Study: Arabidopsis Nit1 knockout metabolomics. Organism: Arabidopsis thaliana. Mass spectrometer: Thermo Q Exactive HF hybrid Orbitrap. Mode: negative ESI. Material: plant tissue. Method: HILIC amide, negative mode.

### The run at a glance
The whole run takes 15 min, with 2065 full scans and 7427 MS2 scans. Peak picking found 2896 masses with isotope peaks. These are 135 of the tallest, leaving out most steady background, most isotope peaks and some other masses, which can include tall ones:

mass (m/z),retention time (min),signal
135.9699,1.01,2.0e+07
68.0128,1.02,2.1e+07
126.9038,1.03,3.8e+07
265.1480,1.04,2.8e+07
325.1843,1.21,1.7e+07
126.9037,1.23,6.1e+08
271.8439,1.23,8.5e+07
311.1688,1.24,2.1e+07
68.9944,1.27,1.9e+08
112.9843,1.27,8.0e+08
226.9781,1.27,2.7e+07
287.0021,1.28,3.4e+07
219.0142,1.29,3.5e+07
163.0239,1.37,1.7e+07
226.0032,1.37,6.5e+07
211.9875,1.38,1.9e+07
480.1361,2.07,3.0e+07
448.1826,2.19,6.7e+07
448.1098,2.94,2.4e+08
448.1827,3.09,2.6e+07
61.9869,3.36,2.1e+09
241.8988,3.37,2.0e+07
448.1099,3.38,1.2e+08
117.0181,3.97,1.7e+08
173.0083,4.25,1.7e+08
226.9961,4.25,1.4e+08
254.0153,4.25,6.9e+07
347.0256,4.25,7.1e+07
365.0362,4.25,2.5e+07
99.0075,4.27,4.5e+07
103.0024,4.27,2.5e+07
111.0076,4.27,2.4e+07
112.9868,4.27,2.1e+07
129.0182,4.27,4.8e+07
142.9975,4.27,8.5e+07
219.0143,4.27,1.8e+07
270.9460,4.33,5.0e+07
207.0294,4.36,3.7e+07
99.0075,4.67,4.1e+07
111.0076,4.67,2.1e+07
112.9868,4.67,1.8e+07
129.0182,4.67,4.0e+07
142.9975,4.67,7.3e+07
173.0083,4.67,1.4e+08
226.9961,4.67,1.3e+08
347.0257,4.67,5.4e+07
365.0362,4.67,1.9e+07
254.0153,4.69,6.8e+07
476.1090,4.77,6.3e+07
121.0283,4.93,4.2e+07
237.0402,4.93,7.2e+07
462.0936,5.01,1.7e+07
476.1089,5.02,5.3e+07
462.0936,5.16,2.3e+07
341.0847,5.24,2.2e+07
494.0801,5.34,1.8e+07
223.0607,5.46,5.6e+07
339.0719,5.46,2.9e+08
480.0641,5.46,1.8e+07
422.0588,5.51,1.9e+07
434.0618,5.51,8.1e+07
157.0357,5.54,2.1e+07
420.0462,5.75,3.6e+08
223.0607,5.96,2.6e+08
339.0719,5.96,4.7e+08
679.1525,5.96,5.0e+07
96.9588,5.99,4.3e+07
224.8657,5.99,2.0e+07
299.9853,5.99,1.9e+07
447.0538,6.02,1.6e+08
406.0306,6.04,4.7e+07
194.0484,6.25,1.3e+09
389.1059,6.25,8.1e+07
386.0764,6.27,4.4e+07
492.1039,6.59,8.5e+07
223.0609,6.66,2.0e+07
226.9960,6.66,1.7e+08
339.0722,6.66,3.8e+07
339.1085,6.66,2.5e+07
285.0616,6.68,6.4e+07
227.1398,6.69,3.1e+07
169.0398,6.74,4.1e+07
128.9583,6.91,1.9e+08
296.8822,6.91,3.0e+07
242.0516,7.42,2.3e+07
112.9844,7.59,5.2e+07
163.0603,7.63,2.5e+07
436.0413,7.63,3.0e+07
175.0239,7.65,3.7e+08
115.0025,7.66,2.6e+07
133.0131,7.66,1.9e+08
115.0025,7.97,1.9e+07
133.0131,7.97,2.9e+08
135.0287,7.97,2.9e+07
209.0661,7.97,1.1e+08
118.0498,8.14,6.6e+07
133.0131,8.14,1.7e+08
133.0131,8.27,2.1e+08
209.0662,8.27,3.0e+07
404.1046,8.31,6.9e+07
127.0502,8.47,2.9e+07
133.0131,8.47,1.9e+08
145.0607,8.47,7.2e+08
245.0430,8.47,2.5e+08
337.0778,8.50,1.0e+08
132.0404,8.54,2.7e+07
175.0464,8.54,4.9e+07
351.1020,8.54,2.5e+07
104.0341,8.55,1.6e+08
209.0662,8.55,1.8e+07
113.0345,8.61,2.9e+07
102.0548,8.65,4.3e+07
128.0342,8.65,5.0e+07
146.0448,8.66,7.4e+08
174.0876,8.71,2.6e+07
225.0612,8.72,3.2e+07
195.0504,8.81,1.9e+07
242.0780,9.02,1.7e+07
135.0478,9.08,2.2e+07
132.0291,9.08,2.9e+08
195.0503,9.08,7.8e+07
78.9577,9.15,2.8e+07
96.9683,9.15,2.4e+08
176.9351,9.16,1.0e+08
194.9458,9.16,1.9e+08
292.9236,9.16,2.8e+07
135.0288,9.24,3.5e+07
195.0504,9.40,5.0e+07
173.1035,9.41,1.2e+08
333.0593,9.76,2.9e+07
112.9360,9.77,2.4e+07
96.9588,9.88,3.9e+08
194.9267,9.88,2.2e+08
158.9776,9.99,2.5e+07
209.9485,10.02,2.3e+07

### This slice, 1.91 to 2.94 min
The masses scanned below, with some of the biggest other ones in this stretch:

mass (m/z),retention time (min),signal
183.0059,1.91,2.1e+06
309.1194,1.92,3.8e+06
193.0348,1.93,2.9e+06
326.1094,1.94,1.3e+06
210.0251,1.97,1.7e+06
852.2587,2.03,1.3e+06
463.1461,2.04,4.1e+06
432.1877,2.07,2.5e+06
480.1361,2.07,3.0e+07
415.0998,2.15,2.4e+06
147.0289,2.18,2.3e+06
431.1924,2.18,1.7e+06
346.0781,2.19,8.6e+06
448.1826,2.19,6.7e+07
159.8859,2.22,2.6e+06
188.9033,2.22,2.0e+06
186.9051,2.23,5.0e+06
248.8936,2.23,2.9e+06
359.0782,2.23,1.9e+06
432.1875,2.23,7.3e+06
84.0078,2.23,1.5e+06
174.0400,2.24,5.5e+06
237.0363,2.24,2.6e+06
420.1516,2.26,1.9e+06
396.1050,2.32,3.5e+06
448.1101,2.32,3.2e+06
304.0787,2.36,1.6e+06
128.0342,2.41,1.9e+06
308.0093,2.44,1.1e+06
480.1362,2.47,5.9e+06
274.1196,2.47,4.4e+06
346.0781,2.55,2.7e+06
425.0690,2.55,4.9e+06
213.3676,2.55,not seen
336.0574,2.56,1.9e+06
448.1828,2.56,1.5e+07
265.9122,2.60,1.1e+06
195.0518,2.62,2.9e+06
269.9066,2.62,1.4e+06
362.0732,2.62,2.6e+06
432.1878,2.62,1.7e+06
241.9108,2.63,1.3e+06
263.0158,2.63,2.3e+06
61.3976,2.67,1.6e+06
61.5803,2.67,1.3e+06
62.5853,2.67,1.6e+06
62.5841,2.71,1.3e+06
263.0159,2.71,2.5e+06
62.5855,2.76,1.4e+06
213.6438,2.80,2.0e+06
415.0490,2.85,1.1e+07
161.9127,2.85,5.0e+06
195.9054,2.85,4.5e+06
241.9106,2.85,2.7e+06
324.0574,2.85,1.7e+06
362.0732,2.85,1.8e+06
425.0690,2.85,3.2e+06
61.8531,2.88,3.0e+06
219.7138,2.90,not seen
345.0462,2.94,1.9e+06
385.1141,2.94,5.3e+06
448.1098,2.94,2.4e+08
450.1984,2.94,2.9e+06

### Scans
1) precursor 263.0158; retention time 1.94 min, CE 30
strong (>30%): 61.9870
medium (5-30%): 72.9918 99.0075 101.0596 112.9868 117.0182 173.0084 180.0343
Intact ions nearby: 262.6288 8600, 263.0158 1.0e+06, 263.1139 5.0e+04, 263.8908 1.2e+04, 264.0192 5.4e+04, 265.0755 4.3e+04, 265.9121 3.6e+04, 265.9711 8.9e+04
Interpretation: Tentative composition C7H7N2O9-.
Peak assignments:
- 173.0084: C6H5O6- (CH2N2O3 lost)
- 117.0182: C4H5O4-
- 112.9868: C4HO4-
- 99.0075: C4H3O3-
- 72.9918: C2HO3-

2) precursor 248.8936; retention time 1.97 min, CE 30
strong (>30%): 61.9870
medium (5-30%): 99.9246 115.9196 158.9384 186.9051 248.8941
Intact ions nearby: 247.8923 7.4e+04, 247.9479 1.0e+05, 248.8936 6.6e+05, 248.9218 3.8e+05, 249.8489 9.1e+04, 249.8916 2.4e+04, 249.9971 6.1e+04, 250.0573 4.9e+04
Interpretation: Likely inorganic or metal-containing ion.

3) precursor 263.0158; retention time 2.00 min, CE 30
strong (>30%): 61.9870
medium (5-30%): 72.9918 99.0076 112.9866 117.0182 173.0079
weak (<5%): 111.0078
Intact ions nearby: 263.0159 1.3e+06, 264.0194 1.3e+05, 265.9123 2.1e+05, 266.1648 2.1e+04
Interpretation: Tentative composition C7H7N2O9-.
Peak assignments:
- 173.0079: C6H5O6- (CH2N2O3 lost)
- 117.0182: C4H5O4-
- 112.9866: C4HO4-
- 111.0078: C5H3O3-
- 99.0076: C4H3O3-
- 72.9918: C2HO3-

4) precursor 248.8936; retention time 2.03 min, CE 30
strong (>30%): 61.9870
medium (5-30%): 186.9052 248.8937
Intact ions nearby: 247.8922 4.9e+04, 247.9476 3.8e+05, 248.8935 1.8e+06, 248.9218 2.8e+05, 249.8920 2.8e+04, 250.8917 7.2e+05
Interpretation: Likely inorganic or metal-containing ion.

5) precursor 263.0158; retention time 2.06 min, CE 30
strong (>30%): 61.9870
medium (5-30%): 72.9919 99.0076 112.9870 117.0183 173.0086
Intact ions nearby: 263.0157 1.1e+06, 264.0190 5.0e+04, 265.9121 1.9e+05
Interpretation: Tentative composition C7H7N2O9-.
Peak assignments:
- 173.0086: C6H5O6- (CH2N2O3 lost)
- 117.0183: C4H5O4-
- 112.9870: C4HO4-
- 99.0076: C4H3O3-
- 72.9919: C2HO3-

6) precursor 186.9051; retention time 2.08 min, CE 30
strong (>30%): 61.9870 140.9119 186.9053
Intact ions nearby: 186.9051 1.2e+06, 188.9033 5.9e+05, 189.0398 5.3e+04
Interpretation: Likely inorganic or metal-containing ion.

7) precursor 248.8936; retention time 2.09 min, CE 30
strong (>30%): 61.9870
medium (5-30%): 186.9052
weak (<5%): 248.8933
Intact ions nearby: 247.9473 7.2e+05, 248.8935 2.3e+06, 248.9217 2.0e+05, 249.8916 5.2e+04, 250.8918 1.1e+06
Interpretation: Likely inorganic or metal-containing ion.

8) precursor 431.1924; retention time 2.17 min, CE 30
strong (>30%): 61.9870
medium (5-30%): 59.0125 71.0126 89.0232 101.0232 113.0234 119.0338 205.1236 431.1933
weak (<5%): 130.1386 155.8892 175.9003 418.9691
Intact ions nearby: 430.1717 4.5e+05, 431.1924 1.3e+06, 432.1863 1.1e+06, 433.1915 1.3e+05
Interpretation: Composition C20H31O10-; not identified further. Some main peaks are unassigned, so the spectrum may be mixed.

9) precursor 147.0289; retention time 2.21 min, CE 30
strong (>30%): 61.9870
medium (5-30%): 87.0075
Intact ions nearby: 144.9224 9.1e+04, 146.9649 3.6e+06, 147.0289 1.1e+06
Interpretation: Tentative composition C5H7O5-. Some main peaks are unassigned, so the spectrum may be mixed. The spectrum may be mixed.

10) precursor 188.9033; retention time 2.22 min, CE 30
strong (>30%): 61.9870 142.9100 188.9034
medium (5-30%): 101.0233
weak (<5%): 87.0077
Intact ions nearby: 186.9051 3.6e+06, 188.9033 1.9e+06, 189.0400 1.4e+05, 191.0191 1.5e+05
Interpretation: Likely inorganic or metal-containing ion.

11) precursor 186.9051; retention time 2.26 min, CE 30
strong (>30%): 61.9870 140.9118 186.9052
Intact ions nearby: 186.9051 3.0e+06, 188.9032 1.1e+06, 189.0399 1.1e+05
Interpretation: Likely inorganic or metal-containing ion.

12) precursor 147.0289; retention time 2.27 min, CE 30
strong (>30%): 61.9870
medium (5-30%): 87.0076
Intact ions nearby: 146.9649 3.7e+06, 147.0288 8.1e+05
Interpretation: Tentative composition C5H7O5-. A better scan would help confirm this. Some main peaks are unassigned, so the spectrum may be mixed. The spectrum may be mixed.

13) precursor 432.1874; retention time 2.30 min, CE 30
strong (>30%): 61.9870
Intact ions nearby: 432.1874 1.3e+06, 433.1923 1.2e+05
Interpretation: Tentative composition C19H30NO10-. A better scan would help confirm this.

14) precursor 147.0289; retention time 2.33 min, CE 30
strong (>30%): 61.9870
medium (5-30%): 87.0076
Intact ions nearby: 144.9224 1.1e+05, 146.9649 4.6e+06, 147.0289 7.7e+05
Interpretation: Tentative composition C5H7O5-. A better scan would help confirm this. Some main peaks are unassigned, so the spectrum may be mixed. The spectrum may be mixed.

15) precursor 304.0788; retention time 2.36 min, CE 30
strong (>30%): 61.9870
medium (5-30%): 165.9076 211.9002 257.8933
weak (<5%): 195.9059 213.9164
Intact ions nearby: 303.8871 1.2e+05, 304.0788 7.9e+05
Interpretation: Candidate ion formulas, none certain: C10H14N3O8-, score 0.22. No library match.

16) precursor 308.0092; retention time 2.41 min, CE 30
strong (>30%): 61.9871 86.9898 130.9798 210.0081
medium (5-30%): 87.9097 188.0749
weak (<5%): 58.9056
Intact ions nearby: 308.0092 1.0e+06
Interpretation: No formula scored well. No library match.

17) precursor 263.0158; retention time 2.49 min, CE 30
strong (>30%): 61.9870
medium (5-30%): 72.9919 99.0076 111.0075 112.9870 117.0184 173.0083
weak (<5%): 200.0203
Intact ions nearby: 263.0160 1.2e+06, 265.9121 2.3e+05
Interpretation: Tentative composition C7H7N2O9-.
Peak assignments:
- 173.0083: C6H5O6- (CH2N2O3 lost)
- 117.0184: C4H5O4-
- 112.9870: C4HO4-
- 111.0075: C5H3O3-
- 99.0076: C4H3O3-
- 72.9919: C2HO3-

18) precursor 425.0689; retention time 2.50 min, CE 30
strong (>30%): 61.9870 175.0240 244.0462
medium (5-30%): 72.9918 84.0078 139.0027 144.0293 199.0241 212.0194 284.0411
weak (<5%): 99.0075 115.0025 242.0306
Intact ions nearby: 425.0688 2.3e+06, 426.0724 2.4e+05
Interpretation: Small ions: 84.0078 C3H2NO2-, 72.9918 C2HO3-. Candidate ion formulas, none certain: C12H18N4O11P-, score 0.21; C14H21N2O9S2-, score 0.11. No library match.

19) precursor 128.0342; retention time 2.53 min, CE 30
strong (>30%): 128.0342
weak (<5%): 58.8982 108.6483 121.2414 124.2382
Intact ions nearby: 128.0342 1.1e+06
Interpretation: Tentative composition C5H6NO3-. A better scan would help confirm this.

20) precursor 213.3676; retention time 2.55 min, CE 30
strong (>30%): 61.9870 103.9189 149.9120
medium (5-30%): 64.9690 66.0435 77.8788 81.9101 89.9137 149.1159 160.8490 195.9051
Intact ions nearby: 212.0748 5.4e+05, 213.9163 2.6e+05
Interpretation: Likely inorganic or metal-containing ion.

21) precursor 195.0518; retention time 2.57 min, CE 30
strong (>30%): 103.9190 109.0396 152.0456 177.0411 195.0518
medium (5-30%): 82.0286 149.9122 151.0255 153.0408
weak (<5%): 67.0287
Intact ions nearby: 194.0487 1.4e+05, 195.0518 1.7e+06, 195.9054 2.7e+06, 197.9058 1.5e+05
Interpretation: Tentative composition C7H7N4O3-.
Structure candidates for C7H8N4O3 [M-H]-, most likely first:
- 15% CC(=O)C=Nc1c(N)[nH]c(=O)[nH]c1=O (in silico)
- 85% not listed
Peak assignments:
- 195.0518: C7H7N4O3- (precursor)
- 177.0411: C7H5N4O2- (H2O lost)
- 153.0408: C5H5N4O2- (C2H2O lost)
- 152.0456: C6H6N3O2- (HNCO lost)
- 151.0255: C5H3N4O2- (C2H4O lost)
- 109.0396: C5H5N2O- (C2H2N2O2 lost)
- 82.0286: C4H4NO-
- 67.0287: C3H3N2-

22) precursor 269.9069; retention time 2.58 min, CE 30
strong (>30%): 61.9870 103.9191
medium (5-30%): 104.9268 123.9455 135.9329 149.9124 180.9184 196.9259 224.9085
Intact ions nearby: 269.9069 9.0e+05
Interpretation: Likely inorganic or metal-containing ion.

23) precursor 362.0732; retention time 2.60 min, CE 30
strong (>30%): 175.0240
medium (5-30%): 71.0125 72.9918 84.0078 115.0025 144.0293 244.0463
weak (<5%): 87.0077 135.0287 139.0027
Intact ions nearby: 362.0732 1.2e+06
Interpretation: Tentative composition C13H16NO11-.
Peak assignments:
- 175.0240: C6H7O6-
- 144.0293: C5H6NO4-
- 135.0287: C4H7O5-
- 115.0025: C4H3O4-
- 87.0077: C3H3O3-
- 84.0078: C3H2NO2-
- 72.9918: C2HO3-
- 71.0125: C3H3O2-

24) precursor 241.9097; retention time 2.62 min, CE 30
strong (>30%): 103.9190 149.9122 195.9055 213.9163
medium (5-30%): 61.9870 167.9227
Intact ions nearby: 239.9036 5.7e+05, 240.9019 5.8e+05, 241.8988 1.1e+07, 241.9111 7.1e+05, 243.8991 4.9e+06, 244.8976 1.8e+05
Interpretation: Likely inorganic or metal-containing ion. The spectrum may be mixed.

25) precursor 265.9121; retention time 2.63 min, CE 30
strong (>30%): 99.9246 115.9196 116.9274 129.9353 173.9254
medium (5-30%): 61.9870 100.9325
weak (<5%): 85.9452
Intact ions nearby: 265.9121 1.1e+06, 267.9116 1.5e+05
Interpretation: Likely inorganic or metal-containing ion.

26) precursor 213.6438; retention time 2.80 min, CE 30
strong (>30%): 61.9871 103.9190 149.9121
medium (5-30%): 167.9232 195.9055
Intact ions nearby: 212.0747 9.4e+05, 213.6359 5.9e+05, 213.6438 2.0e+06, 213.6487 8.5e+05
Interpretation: Likely inorganic or metal-containing ion.

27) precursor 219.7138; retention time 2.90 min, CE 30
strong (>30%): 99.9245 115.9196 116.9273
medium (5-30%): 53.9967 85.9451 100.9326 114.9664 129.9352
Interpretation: Likely inorganic or metal-containing ion.

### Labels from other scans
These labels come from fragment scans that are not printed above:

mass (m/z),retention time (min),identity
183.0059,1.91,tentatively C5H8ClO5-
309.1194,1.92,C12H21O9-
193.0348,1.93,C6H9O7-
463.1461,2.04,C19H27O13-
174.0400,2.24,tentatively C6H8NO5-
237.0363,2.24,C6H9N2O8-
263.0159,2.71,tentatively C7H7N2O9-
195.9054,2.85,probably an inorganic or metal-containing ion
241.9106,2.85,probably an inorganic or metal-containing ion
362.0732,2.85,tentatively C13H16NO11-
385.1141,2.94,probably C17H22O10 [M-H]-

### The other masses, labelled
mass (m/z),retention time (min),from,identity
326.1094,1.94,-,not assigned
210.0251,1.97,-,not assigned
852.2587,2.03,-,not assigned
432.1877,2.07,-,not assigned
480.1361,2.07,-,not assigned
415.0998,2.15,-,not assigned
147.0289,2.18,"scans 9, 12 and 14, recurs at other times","tentatively C5H7O5- (the spectrum may be mixed) (perhaps background, or a peak's tail)"
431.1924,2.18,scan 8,probably C20H31O10- (the spectrum may be mixed)
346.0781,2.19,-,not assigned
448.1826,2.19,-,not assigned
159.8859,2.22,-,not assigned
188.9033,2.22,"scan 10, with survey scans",probably an isotope peak of 186.9051
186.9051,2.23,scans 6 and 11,probably an inorganic or metal-containing ion
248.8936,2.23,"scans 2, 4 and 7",probably an inorganic or metal-containing ion
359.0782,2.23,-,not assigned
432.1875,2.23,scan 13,tentatively C19H30NO10-
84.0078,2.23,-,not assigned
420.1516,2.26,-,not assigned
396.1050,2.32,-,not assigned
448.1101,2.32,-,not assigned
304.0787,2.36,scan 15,not assigned
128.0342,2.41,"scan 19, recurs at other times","tentatively C5H6NO3- (perhaps background, or a peak's tail)"
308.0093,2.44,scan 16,not assigned
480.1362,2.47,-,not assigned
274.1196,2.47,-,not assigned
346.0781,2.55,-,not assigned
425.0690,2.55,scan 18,not assigned
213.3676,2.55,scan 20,"probably an inorganic or metal-containing ion (not in the survey scan, so doubtful)"
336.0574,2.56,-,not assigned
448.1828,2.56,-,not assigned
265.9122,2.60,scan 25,probably an inorganic or metal-containing ion
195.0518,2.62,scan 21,tentatively C7H7N4O3-
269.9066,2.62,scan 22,probably an inorganic or metal-containing ion
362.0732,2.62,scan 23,tentatively C13H16NO11-
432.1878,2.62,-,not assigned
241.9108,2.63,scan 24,probably an inorganic or metal-containing ion
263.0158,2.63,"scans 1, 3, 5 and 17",tentatively C7H7N2O9-
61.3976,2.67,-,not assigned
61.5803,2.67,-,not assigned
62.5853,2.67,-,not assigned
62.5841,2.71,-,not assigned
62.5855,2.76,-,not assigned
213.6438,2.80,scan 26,probably an inorganic or metal-containing ion
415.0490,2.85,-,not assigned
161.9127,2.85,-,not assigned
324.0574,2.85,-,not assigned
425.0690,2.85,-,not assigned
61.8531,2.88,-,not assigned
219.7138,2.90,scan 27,"probably an inorganic or metal-containing ion (not in the survey scan, so doubtful)"
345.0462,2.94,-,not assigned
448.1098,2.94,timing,probably [M+NO3]- of the molecule that gives 385.1141 (C17H22O10)
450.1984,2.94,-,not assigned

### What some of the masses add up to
- At 2.94 min, 2 masses probably come from one molecule, C17H22O10: 385.1141 [M-H]- and 448.1098 [M+NO3]-.